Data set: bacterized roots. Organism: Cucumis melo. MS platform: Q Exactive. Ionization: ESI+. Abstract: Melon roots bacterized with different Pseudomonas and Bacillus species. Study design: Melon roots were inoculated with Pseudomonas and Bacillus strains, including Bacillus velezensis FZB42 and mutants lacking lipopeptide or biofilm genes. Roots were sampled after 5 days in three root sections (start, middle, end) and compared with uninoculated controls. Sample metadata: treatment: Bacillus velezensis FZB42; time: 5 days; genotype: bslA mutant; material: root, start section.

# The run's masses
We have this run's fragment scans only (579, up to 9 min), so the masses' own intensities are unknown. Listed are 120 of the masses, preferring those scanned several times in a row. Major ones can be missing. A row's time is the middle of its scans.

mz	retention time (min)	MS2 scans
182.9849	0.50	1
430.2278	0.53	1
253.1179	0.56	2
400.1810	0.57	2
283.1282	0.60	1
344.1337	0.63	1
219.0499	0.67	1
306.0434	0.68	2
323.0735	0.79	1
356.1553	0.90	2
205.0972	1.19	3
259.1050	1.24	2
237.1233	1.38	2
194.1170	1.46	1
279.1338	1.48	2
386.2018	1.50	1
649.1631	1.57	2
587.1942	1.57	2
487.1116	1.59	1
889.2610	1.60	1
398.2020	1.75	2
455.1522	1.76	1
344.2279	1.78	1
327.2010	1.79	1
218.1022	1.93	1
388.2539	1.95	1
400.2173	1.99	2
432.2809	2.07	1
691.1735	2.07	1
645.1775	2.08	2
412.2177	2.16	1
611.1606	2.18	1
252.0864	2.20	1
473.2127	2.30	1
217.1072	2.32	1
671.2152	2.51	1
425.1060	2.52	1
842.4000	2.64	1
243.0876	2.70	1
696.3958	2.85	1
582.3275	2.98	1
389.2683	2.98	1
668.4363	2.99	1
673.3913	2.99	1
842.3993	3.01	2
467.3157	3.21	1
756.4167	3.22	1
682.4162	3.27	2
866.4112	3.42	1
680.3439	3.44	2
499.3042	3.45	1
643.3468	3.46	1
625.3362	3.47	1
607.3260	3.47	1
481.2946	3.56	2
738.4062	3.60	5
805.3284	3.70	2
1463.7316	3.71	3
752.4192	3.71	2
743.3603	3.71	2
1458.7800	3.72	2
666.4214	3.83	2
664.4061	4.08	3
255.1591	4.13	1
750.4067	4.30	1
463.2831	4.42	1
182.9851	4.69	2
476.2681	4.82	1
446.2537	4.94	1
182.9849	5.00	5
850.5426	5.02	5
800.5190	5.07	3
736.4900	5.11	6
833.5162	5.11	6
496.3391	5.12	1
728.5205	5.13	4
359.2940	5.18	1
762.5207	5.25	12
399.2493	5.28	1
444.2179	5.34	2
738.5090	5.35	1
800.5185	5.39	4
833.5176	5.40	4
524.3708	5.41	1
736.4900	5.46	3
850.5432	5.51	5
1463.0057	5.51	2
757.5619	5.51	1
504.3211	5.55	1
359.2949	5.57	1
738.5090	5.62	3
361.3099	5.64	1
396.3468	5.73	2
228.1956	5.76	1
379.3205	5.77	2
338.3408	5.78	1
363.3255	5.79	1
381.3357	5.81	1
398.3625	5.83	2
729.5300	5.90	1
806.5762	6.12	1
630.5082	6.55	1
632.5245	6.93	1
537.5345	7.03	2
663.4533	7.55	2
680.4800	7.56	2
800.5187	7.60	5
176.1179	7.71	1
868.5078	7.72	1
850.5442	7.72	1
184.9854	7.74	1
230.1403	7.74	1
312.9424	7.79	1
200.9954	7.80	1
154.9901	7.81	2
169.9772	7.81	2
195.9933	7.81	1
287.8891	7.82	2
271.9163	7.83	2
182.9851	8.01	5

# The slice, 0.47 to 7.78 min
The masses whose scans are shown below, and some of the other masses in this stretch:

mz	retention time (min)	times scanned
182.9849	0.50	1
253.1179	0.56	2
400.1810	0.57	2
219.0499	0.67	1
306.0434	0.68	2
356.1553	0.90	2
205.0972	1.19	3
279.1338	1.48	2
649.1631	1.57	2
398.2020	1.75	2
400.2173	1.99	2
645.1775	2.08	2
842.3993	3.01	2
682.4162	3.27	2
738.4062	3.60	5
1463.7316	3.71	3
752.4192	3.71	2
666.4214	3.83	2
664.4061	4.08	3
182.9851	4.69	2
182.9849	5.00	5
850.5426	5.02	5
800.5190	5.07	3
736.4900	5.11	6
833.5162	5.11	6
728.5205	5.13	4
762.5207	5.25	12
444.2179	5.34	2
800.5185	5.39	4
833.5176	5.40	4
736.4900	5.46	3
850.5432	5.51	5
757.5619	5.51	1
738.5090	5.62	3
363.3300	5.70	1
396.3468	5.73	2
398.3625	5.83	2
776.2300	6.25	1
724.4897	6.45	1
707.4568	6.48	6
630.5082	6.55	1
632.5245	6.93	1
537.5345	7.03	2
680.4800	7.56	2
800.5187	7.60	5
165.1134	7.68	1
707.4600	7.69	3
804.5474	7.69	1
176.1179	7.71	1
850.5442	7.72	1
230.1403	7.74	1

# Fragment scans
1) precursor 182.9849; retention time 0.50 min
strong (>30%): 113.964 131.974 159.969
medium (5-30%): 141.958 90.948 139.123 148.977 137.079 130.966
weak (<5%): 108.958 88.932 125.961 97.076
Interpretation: Likely inorganic or metal-containing ion.

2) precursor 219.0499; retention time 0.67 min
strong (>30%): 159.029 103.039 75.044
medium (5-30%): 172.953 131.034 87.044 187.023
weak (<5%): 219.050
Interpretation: Mass differences fit CH4O to 187.023, C2H4O2 to 159.029. C8H11O7+; most likely C8H10O7 as [M+H]+. No structure assigned.

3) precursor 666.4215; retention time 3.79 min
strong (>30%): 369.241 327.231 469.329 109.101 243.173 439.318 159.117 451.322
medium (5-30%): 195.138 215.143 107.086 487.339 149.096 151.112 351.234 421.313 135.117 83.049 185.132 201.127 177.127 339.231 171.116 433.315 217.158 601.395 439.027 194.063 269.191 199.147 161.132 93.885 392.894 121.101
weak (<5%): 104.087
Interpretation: C36H60NO10+; most likely C36H56O10 as [M+NH4]+. No structure assigned.

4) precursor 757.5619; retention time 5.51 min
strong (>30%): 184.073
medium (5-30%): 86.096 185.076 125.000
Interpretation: Tentative composition C42H79NO8P+. What was isolated is the M+1 isotope of that ion.

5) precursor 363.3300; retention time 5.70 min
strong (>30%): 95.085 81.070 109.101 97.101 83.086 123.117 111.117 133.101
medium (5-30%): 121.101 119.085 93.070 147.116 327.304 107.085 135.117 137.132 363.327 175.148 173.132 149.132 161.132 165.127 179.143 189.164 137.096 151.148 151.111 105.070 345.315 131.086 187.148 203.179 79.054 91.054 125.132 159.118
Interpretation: Small ions: 109.101 C8H13+, 97.101 C7H13+, 95.085 C7H11+, 83.086 C6H11+, 81.070 C6H9+.

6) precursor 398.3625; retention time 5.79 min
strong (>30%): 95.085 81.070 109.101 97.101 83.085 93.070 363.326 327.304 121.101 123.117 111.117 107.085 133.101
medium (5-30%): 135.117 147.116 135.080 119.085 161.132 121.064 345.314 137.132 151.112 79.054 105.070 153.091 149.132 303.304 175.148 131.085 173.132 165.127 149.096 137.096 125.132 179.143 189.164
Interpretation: Mass differences fit H2O + NH3 to 363.326. Tentative composition C24H48NO3+. This ion alone may not settle the call.

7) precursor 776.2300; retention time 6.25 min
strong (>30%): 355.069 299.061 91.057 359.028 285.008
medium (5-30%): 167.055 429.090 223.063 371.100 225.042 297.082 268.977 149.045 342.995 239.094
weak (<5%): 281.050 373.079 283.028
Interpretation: Likely siloxane background ion.

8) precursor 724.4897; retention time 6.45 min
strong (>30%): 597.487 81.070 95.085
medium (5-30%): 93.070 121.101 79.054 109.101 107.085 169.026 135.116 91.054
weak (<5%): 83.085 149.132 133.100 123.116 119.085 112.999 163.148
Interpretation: The ion is C38H72NNaO8P+. This ion alone may not settle the call.

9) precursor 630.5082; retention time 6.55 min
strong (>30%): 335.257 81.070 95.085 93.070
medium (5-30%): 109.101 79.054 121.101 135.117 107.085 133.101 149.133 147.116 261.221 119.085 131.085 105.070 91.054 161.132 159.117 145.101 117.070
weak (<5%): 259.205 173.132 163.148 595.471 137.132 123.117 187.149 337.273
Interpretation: Fragments are those of a diacylglycerol. Mass fits DG 18:3_18:3, C39H64O5, as [M+NH4]+. Double-bond positions are not determined.

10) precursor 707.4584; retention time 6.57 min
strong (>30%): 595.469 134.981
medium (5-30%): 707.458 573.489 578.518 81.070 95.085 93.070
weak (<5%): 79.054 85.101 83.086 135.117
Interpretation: C38H69NaO8P+; most likely C38H69O8P as [M+Na]+. No structure assigned. Class: Glycerophospholipids.

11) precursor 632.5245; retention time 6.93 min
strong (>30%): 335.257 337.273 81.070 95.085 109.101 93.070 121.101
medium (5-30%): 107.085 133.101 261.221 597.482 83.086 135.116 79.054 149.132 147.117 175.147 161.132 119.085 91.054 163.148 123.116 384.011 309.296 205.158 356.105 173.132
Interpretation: diacylglycerol; DG 18:2_18:3; C39H66O5; [M+NH4]+.

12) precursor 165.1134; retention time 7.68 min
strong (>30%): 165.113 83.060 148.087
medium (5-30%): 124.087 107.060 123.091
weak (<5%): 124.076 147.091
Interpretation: The ion is C8H13N4+.

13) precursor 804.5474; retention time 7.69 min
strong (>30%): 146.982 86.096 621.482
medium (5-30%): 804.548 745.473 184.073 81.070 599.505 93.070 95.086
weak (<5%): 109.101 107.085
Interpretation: C44H80NNaO8P+; most likely C44H80NO8P as [M+Na]+. No structure assigned. Class: Glycerophospholipids.

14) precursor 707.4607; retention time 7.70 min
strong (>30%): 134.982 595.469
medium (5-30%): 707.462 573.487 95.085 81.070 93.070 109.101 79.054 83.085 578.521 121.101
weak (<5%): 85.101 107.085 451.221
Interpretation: C38H69NaO8P+; most likely C38H69O8P as [M+Na]+. No structure assigned. Class: Glycerophospholipids.

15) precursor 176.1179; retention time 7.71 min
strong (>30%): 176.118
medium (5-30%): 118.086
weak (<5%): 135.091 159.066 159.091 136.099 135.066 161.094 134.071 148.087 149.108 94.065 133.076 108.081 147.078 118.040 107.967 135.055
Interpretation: Mass differences fit NH3 to 159.091, HCN to 149.108, C2H4 to 148.087, C3H6 to 134.071. The ion is C10H14N3+.

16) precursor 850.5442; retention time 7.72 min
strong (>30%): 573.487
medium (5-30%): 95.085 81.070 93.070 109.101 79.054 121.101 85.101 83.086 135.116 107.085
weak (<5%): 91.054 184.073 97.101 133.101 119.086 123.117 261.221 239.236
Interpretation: Level 3: PI 34:3 | C43H77O13P | [M+NH4]+. Only the total of carbons and double bonds is known.

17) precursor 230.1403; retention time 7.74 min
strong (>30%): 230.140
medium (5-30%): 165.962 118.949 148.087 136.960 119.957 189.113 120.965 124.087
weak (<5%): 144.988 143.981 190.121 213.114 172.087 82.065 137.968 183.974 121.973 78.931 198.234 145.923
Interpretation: Tentative composition C12H16N5+. This ion alone may not settle the call.

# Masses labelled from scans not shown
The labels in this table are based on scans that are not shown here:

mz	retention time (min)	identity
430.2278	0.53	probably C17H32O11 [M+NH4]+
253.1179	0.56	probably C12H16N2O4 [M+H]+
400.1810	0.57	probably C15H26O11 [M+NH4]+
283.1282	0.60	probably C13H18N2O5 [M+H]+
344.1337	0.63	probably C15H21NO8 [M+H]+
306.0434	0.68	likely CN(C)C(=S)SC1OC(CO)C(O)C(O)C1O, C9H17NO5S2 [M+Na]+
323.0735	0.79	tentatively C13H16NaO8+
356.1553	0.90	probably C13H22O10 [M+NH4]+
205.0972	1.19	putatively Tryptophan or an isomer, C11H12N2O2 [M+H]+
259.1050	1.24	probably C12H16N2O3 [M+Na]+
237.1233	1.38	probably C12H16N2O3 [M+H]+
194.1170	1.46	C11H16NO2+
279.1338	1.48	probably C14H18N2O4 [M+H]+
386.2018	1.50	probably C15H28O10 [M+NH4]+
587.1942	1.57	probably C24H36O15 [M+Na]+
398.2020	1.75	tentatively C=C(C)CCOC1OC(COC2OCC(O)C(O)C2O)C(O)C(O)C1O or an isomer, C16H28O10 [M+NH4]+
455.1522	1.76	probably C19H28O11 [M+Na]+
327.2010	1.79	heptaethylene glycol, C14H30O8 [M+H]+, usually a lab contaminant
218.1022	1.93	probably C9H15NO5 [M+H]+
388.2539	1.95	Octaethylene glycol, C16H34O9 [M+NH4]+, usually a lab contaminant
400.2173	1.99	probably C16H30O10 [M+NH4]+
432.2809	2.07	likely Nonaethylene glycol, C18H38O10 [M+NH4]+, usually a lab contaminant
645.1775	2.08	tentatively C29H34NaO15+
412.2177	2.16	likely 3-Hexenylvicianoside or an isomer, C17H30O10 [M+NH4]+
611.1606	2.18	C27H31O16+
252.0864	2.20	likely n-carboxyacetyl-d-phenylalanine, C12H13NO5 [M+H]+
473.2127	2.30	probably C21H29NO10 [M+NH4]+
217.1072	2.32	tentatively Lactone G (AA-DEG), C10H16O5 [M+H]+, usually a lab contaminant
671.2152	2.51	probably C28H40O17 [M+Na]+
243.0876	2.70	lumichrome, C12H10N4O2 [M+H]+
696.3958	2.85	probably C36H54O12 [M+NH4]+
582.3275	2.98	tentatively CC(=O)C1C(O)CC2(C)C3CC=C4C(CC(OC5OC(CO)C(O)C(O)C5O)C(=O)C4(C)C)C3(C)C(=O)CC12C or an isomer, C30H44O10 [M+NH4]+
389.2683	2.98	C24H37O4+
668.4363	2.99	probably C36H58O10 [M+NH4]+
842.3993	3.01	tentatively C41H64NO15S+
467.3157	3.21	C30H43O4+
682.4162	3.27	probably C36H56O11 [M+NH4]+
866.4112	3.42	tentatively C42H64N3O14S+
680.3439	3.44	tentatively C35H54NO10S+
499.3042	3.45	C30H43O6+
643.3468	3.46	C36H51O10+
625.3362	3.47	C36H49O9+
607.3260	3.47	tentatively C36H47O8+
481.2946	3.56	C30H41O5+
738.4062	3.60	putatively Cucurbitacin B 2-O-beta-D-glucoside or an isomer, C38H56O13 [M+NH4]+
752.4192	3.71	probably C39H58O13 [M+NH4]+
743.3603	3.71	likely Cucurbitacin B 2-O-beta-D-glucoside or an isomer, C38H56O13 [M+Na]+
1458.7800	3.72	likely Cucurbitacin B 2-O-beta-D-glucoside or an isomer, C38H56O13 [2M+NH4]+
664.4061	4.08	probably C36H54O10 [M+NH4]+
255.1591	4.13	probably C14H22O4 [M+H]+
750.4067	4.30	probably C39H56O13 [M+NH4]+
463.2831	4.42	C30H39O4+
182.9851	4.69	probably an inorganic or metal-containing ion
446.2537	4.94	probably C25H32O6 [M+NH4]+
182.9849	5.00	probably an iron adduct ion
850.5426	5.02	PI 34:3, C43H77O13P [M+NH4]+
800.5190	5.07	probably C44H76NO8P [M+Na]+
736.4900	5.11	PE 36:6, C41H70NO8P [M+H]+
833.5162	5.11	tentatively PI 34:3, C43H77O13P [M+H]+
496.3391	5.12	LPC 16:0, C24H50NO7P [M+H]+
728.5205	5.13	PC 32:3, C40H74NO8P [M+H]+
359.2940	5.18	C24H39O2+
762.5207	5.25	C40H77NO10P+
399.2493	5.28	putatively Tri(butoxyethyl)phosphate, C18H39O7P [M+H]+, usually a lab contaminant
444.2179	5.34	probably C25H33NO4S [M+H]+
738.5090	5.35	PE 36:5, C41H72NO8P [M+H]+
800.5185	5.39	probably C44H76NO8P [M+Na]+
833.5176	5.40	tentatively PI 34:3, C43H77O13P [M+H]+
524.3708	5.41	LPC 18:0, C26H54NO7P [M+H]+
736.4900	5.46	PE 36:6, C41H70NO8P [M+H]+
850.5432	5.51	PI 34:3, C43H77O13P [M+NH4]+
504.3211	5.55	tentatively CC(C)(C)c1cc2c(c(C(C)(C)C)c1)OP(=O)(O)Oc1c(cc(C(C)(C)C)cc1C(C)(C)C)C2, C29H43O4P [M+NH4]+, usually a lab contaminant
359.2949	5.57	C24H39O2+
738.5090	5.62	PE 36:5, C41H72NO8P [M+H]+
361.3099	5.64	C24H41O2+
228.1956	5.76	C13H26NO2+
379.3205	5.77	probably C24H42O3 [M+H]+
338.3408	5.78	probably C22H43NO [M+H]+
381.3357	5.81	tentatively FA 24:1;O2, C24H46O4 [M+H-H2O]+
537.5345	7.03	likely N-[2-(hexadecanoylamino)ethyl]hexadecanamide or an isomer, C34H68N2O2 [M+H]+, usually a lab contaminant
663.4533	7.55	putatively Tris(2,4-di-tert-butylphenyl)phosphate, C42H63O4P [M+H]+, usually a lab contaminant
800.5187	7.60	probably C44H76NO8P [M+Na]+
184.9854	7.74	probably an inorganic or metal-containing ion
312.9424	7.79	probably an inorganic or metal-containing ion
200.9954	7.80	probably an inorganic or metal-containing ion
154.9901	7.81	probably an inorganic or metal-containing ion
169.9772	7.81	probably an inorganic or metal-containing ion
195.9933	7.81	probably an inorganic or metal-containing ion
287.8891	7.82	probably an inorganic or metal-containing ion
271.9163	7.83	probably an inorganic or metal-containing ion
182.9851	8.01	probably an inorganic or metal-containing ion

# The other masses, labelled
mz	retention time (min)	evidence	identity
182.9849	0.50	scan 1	probably an inorganic or metal-containing ion
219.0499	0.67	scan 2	probably C8H10O7 [M+H]+
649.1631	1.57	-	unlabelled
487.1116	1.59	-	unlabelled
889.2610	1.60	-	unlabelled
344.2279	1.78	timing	probably [M+NH4]+ of the molecule that gives 327.2010 (heptaethylene glycol), usually a lab contaminant
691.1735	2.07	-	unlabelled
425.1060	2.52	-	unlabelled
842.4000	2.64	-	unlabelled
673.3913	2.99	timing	probably [M+Na]+ of the molecule that gives 668.4363 (C36H58O10)
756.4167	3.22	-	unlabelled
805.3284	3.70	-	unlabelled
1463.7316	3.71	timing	probably [2M+Na]+ of the molecule that gives 743.3603 (likely Cucurbitacin B 2-O-beta-D-glucoside or an isomer)
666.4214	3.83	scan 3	probably C36H56O10 [M+NH4]+
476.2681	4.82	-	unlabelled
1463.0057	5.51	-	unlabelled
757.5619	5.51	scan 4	perhaps an isotope peak of C42H79NO8P+
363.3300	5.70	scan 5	unlabelled
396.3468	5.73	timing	probably [M+NH4]+ of the molecule that gives 379.3205 (C24H42O3)
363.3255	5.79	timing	probably [M+H-2H2O]+ of the molecule that gives 381.3357 (tentatively FA 24:1;O2)
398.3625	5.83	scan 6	tentatively C24H48NO3+
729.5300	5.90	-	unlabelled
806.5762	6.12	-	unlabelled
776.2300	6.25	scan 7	probably a siloxane background ion
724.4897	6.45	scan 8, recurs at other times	probably C38H72NNaO8P+ (perhaps background, or a peak's tail)
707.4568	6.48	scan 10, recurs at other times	probably C38H69O8P [M+Na]+ (perhaps background, or a peak's tail)
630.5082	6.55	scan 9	DG 18:3_18:3, C39H64O5 [M+NH4]+
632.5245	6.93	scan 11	DG 18:2_18:3, C39H66O5 [M+NH4]+
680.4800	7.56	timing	probably [M+NH4]+ of the molecule that gives 663.4533 (putatively Tris(2,4-di-tert-butylphenyl)phosphate), usually a lab contaminant
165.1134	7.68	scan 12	C8H13N4+
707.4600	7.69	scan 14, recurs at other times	probably C38H69O8P [M+Na]+ (perhaps background, or a peak's tail)
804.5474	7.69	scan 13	probably C44H80NO8P [M+Na]+
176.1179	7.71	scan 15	probably C10H14N3+
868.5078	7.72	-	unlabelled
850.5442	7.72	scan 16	PI 34:3, C43H77O13P [M+NH4]+
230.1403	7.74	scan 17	tentatively C12H16N5+

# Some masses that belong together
- At 1.79 min, 2 masses probably come from one molecule, heptaethylene glycol (C14H30O8), usually a lab contaminant: 327.2010 [M+H]+ and 344.2279 [M+NH4]+.
- At 2.99 min, 2 masses probably come from one molecule, C36H58O10: 668.4363 [M+NH4]+ and 673.3913 [M+Na]+.
- At 3.71 min, 2 masses probably come from one molecule, likely Cucurbitacin B 2-O-beta-D-glucoside or an isomer (C38H56O13): 743.3603 [M+Na]+ and 1463.7316 [2M+Na]+.
- At 5.77 min, 2 masses probably come from one molecule, C24H42O3: 379.3205 [M+H]+ and 396.3468 [M+NH4]+.
- At 5.81 min, 2 masses probably come from one molecule, tentatively FA 24:1;O2 (C24H46O4): 381.3357 [M+H-H2O]+ and 363.3255 [M+H-2H2O]+.
- At 7.55 min, 2 masses probably come from one molecule, putatively Tris(2,4-di-tert-butylphenyl)phosphate (C42H63O4P), usually a lab contaminant: 663.4533 [M+H]+ and 680.4800 [M+NH4]+.